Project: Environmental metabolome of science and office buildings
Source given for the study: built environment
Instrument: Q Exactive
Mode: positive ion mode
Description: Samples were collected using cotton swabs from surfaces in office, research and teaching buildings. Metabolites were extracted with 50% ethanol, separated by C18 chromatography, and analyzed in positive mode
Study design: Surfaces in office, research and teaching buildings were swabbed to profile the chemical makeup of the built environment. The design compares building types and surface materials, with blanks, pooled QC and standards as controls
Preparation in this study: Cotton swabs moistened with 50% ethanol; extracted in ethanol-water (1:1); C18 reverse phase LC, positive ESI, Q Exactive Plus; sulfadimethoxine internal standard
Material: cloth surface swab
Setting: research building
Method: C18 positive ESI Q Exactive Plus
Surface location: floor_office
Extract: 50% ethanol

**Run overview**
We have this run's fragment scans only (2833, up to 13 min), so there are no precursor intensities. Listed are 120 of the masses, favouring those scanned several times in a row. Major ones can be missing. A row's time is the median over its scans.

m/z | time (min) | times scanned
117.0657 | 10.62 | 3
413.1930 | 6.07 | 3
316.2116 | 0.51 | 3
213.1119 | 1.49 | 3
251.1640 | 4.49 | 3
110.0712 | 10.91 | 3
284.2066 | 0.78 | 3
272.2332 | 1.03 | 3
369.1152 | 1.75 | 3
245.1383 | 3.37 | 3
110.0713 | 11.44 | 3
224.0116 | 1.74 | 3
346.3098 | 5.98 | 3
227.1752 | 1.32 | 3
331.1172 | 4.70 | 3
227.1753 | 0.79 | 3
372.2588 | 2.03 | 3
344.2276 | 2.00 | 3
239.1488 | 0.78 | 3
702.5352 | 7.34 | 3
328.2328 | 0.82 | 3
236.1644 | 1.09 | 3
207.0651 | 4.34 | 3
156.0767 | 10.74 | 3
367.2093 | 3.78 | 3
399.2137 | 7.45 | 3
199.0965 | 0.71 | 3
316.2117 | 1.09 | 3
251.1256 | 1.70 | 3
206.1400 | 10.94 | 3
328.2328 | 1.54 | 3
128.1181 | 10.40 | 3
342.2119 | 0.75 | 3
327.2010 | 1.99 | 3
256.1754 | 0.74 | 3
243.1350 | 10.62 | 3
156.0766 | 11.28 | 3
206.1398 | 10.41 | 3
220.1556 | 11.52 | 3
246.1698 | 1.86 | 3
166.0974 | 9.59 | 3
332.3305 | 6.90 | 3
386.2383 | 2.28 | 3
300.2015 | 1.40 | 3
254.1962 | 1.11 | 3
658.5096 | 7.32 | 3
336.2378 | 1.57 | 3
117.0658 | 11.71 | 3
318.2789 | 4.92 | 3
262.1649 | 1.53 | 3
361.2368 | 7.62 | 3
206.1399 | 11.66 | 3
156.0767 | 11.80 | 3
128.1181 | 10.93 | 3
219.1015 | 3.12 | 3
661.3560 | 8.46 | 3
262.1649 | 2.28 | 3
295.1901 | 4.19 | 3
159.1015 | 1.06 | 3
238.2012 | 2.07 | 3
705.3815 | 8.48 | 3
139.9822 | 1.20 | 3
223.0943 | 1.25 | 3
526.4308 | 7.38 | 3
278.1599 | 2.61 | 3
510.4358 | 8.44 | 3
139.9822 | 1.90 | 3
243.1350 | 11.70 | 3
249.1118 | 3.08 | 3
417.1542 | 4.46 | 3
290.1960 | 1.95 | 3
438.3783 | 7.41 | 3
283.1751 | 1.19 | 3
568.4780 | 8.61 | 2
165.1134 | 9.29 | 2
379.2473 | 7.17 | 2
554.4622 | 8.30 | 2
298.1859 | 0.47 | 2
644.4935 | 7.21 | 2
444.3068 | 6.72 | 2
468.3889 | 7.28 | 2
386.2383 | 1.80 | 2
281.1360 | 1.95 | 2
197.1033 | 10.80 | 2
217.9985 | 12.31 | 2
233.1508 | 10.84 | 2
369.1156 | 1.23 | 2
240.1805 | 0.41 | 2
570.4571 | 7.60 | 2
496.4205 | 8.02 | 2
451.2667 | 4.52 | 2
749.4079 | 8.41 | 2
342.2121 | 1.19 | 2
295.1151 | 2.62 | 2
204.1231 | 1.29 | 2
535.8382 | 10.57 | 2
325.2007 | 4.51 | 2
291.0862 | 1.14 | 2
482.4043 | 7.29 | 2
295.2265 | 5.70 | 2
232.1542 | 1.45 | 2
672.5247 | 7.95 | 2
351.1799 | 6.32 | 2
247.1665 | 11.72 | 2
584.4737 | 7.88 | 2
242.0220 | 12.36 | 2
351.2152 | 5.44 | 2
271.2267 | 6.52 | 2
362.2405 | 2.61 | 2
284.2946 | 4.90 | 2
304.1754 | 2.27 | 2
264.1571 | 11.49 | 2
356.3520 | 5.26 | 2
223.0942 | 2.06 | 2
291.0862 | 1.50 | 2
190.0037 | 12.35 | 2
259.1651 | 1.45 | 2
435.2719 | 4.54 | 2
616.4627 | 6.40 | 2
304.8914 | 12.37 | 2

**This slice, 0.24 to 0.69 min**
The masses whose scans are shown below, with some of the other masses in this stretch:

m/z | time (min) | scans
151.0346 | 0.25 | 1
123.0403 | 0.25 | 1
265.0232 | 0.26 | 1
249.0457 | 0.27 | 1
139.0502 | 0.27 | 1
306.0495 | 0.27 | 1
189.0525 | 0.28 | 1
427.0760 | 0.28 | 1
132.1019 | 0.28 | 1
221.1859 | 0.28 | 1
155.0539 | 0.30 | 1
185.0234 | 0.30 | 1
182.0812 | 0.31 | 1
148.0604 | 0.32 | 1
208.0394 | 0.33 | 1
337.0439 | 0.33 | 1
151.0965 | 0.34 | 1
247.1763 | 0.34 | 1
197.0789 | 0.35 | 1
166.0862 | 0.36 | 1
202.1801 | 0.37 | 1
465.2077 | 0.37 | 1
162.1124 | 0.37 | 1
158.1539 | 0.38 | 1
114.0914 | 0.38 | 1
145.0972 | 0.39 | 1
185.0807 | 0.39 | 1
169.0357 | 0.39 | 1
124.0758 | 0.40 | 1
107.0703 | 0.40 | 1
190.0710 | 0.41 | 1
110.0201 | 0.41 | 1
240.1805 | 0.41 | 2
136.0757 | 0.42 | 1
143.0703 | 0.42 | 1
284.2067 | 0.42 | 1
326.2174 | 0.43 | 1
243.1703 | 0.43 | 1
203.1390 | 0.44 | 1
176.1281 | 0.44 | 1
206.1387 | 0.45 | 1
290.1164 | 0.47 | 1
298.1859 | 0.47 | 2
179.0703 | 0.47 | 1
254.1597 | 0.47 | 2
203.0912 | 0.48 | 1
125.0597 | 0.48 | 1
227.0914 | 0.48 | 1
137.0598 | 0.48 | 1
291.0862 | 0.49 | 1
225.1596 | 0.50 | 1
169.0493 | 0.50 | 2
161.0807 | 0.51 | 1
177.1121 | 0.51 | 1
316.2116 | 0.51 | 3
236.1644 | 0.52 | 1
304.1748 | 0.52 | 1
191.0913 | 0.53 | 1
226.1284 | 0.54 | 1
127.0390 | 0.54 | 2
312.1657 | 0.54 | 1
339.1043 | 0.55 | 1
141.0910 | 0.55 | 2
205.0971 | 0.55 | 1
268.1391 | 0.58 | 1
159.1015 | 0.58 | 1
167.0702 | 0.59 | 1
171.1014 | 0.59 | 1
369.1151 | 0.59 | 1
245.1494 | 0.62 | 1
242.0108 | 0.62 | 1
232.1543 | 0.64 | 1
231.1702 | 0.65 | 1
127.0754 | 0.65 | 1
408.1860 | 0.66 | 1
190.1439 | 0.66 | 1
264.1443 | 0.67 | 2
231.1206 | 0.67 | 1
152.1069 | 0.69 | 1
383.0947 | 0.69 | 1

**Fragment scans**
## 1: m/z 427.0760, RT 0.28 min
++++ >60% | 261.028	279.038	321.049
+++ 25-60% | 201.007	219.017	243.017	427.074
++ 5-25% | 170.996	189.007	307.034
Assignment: Formula candidates: C12H19N4O11S+, score 0.13.

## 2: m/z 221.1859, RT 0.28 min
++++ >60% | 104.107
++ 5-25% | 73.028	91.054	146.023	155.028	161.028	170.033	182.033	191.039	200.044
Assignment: Low-mass fragments fit 104.107 C5H14NO+. Possible markers: 104.107 (choline).

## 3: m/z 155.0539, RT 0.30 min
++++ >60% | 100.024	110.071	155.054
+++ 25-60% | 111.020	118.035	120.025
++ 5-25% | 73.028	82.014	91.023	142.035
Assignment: Likely formula C3H8N4O2 ([M+Na]+, ion C3H8N4NaO2+). Much of the strong signal is not assigned to this ion.

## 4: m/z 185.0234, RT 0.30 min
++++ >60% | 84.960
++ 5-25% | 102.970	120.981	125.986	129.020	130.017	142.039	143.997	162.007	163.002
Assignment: Probably not a sample metabolite as such: calcium adduct ion, CaC5H9N2O3+. (p = 0.72)

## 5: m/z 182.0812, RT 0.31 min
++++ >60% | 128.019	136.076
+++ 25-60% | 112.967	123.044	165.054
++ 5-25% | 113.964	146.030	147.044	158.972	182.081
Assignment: Precursor loses NH3 to 165.054, H2O + NH3 to 147.044, CH2O2 to 136.076. Likely Tyrosine, NC(Cc1ccc(O)cc1)C(=O)O (C9H11NO3, [M+H]+). (p = 0.83). Class: Carboxylic acids and derivatives.
Candidates for C9H11NO3 [M+H]+, with the chance of each:
  83% Tyrosine, NC(Cc1ccc(O)cc1)C(=O)O
  17% none of these

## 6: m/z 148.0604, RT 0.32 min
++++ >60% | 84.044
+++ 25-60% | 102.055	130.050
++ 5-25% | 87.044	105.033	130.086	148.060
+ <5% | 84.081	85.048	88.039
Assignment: Fragments: 130.050 C5H8NO3+, 102.055 C4H8NO2+, 84.044 C4H6NO+. C5H9NO4, seen as [M+H]+. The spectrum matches glutamic acid, C(=O)(O)C(N)CCC(=O)O (MSI level 2). Isomers are not excluded. Belongs to Organic acids and derivatives > Carboxylic acids and derivatives.

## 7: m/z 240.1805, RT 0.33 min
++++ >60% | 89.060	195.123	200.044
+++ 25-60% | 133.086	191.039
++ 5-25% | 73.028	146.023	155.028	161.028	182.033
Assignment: Precursor loses C2H7N to 195.123. Tentative composition C10H26NO5+. (p = 0.64).
Candidates for C10H22O5 [M+NH4]+, with the chance of each:
  38% 3,6,9,12-Tetraoxatetradecan-1-ol, CCOCCOCCOCCOCCO
  62% none of these

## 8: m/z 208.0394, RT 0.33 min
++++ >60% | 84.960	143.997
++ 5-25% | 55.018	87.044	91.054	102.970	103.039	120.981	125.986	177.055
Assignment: Probably not a sample metabolite as such: calcium adduct ion, CaC7H10N3O2+. A better scan would help confirm this. (p = 0.79)

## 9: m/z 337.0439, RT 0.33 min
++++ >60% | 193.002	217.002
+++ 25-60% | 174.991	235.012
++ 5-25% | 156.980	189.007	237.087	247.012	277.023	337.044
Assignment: Likely metal adduct ion. (p = 0.84)

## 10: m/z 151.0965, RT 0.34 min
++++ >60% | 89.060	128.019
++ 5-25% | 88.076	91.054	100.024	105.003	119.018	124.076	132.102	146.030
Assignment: Likely Triethylene glycol, OCCOCCOCCO (C6H14O4, [M+H]+). Much of the strong signal is not assigned to this ion.

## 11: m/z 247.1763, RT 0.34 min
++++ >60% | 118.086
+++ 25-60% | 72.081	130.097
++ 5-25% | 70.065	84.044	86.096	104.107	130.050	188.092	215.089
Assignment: Low-mass fragments fit 130.097 C5H12N3O+, 118.086 C5H12NO2+, 104.107 C5H14NO+, 86.096 C5H12N+, 72.081 C4H10N+. Possible markers: 104.107 (choline), 86.096 (leucine or isoleucine immonium). Formula candidates: C10H23N4O3+, score 0.29.

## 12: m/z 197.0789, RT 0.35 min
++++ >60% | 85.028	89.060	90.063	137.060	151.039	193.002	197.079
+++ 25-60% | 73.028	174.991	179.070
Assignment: Low-mass fragments fit 89.060 C4H9O2+, 85.028 C4H5O2+, 73.028 C3H5O2+. Possible markers: 89.060 (polyethylene glycol unit).

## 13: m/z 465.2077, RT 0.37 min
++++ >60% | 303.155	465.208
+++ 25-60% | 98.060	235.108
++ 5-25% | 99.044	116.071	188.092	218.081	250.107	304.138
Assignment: Precursor loses C6H10O5 to 303.155. Tentatively COC1=C(NC(CCC(N)=O)COC2OC(CO)C(O)C(O)C2O)CC(O)(CO)CC1=O or a related isomer (C19H32N2O11, [M+H]+). (p = 0.52).
Candidates for C19H32N2O11 [M+H]+, with the chance of each:
  26% COC1=C(NC(CCC(N)=O)COC2OC(CO)C(O)C(O)C2O)CC(O)(CO)CC1=O
  13% COC1=C(NC(CCC(N)=O)COC2C(CO)OC(O)C(O)C2O)CC(O)(CO)CC1=O
  61% none of these

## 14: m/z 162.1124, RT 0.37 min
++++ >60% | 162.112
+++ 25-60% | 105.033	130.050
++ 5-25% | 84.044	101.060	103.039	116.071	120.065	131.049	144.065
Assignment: Precursor loses C3H6 to 120.065, C2H6O to 116.071, C3H9N to 103.039. Assigned product ions: 116.071 C5H10NO2+, 101.060 C5H9O2+, 84.044 C4H6NO+. Composition C7H16NO3+; not identified further. (p = 0.99)

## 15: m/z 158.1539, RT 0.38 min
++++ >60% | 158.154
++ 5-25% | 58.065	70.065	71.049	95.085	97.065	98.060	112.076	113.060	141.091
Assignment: Fragments: 95.085 C7H11+, 71.049 C4H7O+, 70.065 C4H8N+, 58.065 C3H8N+. Likely formula C9H19NO ([M+H]+, ion C9H20NO+).

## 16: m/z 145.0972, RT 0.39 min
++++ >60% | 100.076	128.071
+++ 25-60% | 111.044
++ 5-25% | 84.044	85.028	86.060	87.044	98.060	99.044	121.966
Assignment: Composition C6H13N2O2+; not identified further. (p = 1.00)

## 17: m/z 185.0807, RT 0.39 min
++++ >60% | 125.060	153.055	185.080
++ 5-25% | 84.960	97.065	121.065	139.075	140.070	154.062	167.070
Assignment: Precursor loses CH4O to 153.055, CH2O2 to 139.075, C2H4O2 to 125.060, CH2O2 + H2O to 121.065. Likely formula C9H12O4 ([M+H]+, ion C9H13O4+). (p = 0.73)

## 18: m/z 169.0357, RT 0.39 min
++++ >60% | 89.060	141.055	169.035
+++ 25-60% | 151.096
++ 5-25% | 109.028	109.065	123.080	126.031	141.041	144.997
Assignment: Precursor loses CO to 141.041, HNCO to 126.031. Composition C5H5N4O3+; not identified further. A better scan would help confirm this.

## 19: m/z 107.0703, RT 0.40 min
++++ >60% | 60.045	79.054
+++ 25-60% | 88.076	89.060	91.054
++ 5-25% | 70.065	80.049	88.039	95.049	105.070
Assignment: Precursor loses H2O to 89.060. Low-mass fragments fit 89.060 C4H9O2+, 70.065 C4H8N+, 60.045 C2H6NO+. Possible markers: 89.060 (polyethylene glycol unit), 70.065 (proline immonium).

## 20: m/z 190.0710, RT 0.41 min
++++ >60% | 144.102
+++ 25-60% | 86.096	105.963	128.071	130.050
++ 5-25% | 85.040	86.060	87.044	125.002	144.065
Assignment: Precursor loses CH2O2 to 144.065, C2H4O2 to 130.050. Likely formula C7H11NO5 ([M+H]+, ion C7H12NO5+). (p = 0.97) Class: Carboxylic acids and derivatives.

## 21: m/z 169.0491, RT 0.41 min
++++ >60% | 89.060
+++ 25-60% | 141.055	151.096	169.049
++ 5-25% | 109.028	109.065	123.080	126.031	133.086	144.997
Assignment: Precursor loses CO to 141.055, C2H4O2 to 109.028. Likely formula C8H8O4 ([M+H]+, ion C8H9O4+).

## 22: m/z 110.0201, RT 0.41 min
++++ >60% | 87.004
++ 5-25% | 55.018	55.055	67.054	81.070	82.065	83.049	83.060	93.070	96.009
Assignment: Likely inorganic or metal-containing ion. A better scan would help confirm this. (p = 0.89)

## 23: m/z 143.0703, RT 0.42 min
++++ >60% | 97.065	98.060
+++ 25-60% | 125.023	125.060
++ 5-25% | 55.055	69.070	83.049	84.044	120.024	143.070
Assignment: Precursor loses H2O to 125.060, CH2O2 to 97.065, C2H4O2 to 83.049, C2H2O3 to 69.070. Low-mass fragments fit 125.060 C7H9O2+, 98.060 C5H8NO+, 97.065 C6H9O+, 83.049 C5H7O+, 55.055 C4H7+.

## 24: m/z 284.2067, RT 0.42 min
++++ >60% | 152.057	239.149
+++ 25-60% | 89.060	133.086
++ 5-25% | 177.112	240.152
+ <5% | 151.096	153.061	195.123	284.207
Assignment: Precursor loses C2H7N to 239.149. Tentative composition C12H30NO6+. (p = 0.58).
Candidates for C12H26O6 [M+NH4]+, with the chance of each:
  26% 3,6,9,12,15-Pentaoxaheptadecan-1-ol, CCOCCOCCOCCOCCOCCO
  74% none of these

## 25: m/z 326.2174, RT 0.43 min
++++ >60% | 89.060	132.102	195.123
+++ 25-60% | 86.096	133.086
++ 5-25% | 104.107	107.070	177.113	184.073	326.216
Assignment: Tentative composition C14H32NO7+. Another ion of the same compound would help confirm this. (p = 0.74)

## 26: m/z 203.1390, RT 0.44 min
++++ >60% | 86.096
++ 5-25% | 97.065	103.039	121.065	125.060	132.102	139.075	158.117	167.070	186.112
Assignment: Likely formula C9H18N2O3 ([M+H]+, ion C9H19N2O3+). (p = 0.92)

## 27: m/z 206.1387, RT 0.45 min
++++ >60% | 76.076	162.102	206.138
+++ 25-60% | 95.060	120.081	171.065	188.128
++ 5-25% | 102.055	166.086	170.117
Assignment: Precursor loses H2O to 188.128, 2 H2O to 170.117. Composition C9H20NO4+; not identified further. (p = 1.00)

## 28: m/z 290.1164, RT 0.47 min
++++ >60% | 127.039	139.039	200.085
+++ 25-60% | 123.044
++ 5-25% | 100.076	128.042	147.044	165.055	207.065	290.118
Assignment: Low-mass fragments fit 139.039 C7H7O3+, 127.039 C6H7O3+, 123.044 C7H7O2+, 100.076 C5H10NO+. Formula candidates: C11H20N3O4S+, score 0.52. The first would be C11H19N3O4S as [M+H]+.

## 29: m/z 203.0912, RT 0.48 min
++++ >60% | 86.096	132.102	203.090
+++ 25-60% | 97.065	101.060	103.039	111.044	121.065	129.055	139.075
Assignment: Precursor loses CH2O2 + H2O to 139.075. Low-mass fragments fit 129.055 C6H9O3+, 111.044 C6H7O2+, 103.039 C4H7O3+, 101.060 C5H9O2+, 97.065 C6H9O+.

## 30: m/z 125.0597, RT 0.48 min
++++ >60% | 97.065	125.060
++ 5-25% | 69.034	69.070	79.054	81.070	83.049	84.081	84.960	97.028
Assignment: Fragment formulas: 97.065 C6H9O+, 83.049 C5H7O+, 79.054 C6H7+. Composition C7H9O2+; not identified further. (p = 0.94)

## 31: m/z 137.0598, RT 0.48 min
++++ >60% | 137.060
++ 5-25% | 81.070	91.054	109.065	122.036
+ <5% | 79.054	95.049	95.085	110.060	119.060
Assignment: Precursor loses CO to 109.065, C2H2O to 95.049, CH2O2 to 91.054. Likely formula C8H8O2 ([M+H]+, ion C8H9O2+). (p = 0.80).
Candidates for C8H8O2 [M+H]+, with the chance of each:
  5% 4-ethylcyclohexa-3,5-diene-1,2-dione, CCC1=CC(=O)C(=O)C=C1
  5% 3-ethylcyclohexa-3,5-diene-1,2-dione, CCC1=CC=CC(=O)C1=O
  4% 2,6-Dimethylbenzoquinone, CC1=CC(=O)C=C(C)C1=O
  86% none of these

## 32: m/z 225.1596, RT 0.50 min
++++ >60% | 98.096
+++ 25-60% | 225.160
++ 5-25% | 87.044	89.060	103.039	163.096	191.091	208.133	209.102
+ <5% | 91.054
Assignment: Fragment formulas: 208.133 C12H18NO2+, 98.096 C6H12N+, 91.054 C7H7+, 87.044 C4H7O2+. Likely formula C12H20N2O2 ([M+H]+, ion C12H21N2O2+). (p = 0.74)

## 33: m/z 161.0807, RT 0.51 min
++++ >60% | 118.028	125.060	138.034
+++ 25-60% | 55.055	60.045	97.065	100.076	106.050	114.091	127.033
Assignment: Precursor loses 2 H2O to 125.060, CH2O2 + H2O to 97.065. Low-mass fragments fit 106.050 C3H8NO3+, 100.076 C5H10NO+, 97.065 C6H9O+, 55.055 C4H7+.

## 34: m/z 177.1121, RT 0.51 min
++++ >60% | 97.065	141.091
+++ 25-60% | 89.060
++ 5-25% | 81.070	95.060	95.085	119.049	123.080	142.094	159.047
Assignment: Precursor loses 2 H2O to 141.091, 3 H2O to 123.080. Likely formula C8H16O4 ([M+H]+, ion C8H17O4+). (p = 0.90).
Candidates for C8H16O4 [M+H]+, with the chance of each:
  8% CC(O)C1(O)CCC(O)OC1C (in silico)
  4% 2,3-Dihydropyrenophorolic acid, CC(O)CCC(O)CCC(=O)O
  88% none of these

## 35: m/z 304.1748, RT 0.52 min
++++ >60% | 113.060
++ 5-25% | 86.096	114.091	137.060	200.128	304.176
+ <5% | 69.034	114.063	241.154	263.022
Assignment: Fragments: 200.128 C10H18NO3+, 137.060 C8H9O2+, 113.060 C6H9O2+. Likely C=C(C)C(=O)OCCOCCOCCOC(=O)C(=C)C (C14H22O6, [M+NH4]+). (p = 0.72). Class: Carboxylic acids and derivatives.
Candidates for C14H22O6 [M+NH4]+, with the chance of each:
  72% C=C(C)C(=O)OCCOCCOCCOC(=O)C(=C)C
  28% none of these

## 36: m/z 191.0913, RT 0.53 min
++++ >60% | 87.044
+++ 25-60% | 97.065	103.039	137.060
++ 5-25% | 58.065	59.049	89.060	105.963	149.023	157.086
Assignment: Precursor loses 3 H2O to 137.060, C5H8O4 to 59.049. Likely formula C8H14O5 ([M+H]+, ion C8H15O5+). (p = 0.73)

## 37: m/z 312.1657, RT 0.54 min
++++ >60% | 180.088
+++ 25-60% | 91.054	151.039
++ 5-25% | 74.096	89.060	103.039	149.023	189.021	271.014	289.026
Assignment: Tentative composition C12H26NO8+. A better scan would help confirm this. (p = 0.68)

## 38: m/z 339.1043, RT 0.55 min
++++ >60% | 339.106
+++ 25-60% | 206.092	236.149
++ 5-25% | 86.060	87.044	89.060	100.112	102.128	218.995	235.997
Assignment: Composition C14H20NaO8+; not identified further. A better scan would help confirm this.

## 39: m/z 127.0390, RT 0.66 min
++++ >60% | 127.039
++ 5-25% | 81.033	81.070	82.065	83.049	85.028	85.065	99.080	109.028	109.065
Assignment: Precursor loses H2O to 109.028, C2H2O to 85.028, CO2 to 83.049, CH2O2 to 81.033. Fragment formulas: 109.028 C6H5O2+, 85.028 C4H5O2+, 83.049 C5H7O+, 81.033 C5H5O+. Composition C6H7O3+; not identified further.

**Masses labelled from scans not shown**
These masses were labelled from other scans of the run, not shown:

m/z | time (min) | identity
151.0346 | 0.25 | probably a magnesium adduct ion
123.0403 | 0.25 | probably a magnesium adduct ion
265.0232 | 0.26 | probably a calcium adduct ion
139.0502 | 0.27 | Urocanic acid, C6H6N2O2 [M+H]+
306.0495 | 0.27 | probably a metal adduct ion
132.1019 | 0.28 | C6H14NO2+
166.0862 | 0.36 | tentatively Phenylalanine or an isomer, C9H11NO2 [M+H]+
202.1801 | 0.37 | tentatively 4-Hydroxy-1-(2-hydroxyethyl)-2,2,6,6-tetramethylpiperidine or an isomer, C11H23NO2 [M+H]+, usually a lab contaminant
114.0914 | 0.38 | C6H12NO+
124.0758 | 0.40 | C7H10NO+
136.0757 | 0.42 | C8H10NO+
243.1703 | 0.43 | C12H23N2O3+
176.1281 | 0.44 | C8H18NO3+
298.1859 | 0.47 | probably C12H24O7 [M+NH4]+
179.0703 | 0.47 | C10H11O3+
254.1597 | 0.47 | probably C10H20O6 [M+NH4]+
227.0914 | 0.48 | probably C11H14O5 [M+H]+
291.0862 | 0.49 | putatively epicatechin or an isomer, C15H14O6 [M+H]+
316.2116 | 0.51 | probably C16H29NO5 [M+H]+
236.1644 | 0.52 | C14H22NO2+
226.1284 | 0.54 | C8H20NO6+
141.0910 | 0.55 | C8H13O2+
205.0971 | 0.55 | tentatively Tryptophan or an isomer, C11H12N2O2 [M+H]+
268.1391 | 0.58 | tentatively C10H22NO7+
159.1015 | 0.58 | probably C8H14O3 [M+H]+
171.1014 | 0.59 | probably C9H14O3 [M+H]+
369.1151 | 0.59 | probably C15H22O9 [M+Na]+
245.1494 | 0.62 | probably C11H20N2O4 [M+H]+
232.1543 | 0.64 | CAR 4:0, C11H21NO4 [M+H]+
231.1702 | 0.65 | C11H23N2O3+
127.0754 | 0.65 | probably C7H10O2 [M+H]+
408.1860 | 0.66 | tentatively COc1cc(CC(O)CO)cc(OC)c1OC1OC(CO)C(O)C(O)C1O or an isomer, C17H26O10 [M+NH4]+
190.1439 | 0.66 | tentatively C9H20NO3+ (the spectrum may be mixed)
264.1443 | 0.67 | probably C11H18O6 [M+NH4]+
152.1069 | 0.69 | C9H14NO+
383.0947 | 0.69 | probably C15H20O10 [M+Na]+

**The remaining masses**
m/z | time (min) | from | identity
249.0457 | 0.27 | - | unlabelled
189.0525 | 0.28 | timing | probably [M+K]+ of the molecule that gives 151.0965 (likely Triethylene glycol), usually a lab contaminant
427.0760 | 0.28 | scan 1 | unlabelled
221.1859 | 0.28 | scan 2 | unlabelled
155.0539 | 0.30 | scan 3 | probably C3H8N4O2 [M+Na]+ (the spectrum may be mixed)
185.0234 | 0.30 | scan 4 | probably a calcium adduct ion
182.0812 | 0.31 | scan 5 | likely Tyrosine, C9H11NO3 [M+H]+
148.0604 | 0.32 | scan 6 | putatively glutamic acid, C5H9NO4 [M+H]+
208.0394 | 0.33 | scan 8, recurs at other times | probably a calcium adduct ion (perhaps background, or a peak's tail)
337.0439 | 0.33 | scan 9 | probably a metal adduct ion
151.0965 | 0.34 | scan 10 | likely Triethylene glycol, C6H14O4 [M+H]+ (the spectrum may be mixed), usually a lab contaminant
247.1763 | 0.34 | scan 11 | unlabelled
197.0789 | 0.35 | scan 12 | unlabelled
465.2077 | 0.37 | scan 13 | tentatively COC1=C(NC(CCC(N)=O)COC2OC(CO)C(O)C(O)C2O)CC(O)(CO)CC1=O or an isomer, C19H32N2O11 [M+H]+
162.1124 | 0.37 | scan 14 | C7H16NO3+
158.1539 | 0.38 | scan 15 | probably C9H19NO [M+H]+
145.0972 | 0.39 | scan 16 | C6H13N2O2+
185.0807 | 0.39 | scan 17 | probably C9H12O4 [M+H]+
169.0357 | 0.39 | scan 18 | probably C5H5N4O3+
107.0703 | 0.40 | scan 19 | unlabelled
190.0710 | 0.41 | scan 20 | probably C7H11NO5 [M+H]+
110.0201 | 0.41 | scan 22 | probably an inorganic or metal-containing ion
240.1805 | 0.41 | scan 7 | tentatively C10H26NO5+
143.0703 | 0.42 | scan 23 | unlabelled
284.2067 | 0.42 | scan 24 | tentatively C12H30NO6+
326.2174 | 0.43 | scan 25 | tentatively C14H32NO7+
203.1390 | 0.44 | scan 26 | probably C9H18N2O3 [M+H]+
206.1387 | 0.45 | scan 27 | C9H20NO4+
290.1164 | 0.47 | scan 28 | unlabelled
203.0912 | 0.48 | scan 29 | unlabelled
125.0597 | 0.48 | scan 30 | C7H9O2+
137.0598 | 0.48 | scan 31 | probably C8H8O2 [M+H]+
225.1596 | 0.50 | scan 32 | probably C12H20N2O2 [M+H]+
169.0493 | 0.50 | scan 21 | probably C8H8O4 [M+H]+
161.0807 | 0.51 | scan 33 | unlabelled
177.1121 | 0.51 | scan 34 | probably C8H16O4 [M+H]+
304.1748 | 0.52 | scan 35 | likely C=C(C)C(=O)OCCOCCOCCOC(=O)C(=C)C, C14H22O6 [M+NH4]+, usually a lab contaminant
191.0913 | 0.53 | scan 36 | probably C8H14O5 [M+H]+
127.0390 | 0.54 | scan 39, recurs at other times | probably C6H7O3+ (perhaps background, or a peak's tail)
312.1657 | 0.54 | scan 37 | tentatively C12H26NO8+
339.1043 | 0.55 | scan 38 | probably C14H20NaO8+
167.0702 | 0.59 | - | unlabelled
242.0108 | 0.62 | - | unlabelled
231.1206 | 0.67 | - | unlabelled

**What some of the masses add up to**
- At 0.34 min, 2 masses probably come from one molecule, likely Triethylene glycol (C6H14O4), usually a lab contaminant: 151.0965 [M+H]+ and 189.0525 [M+K]+.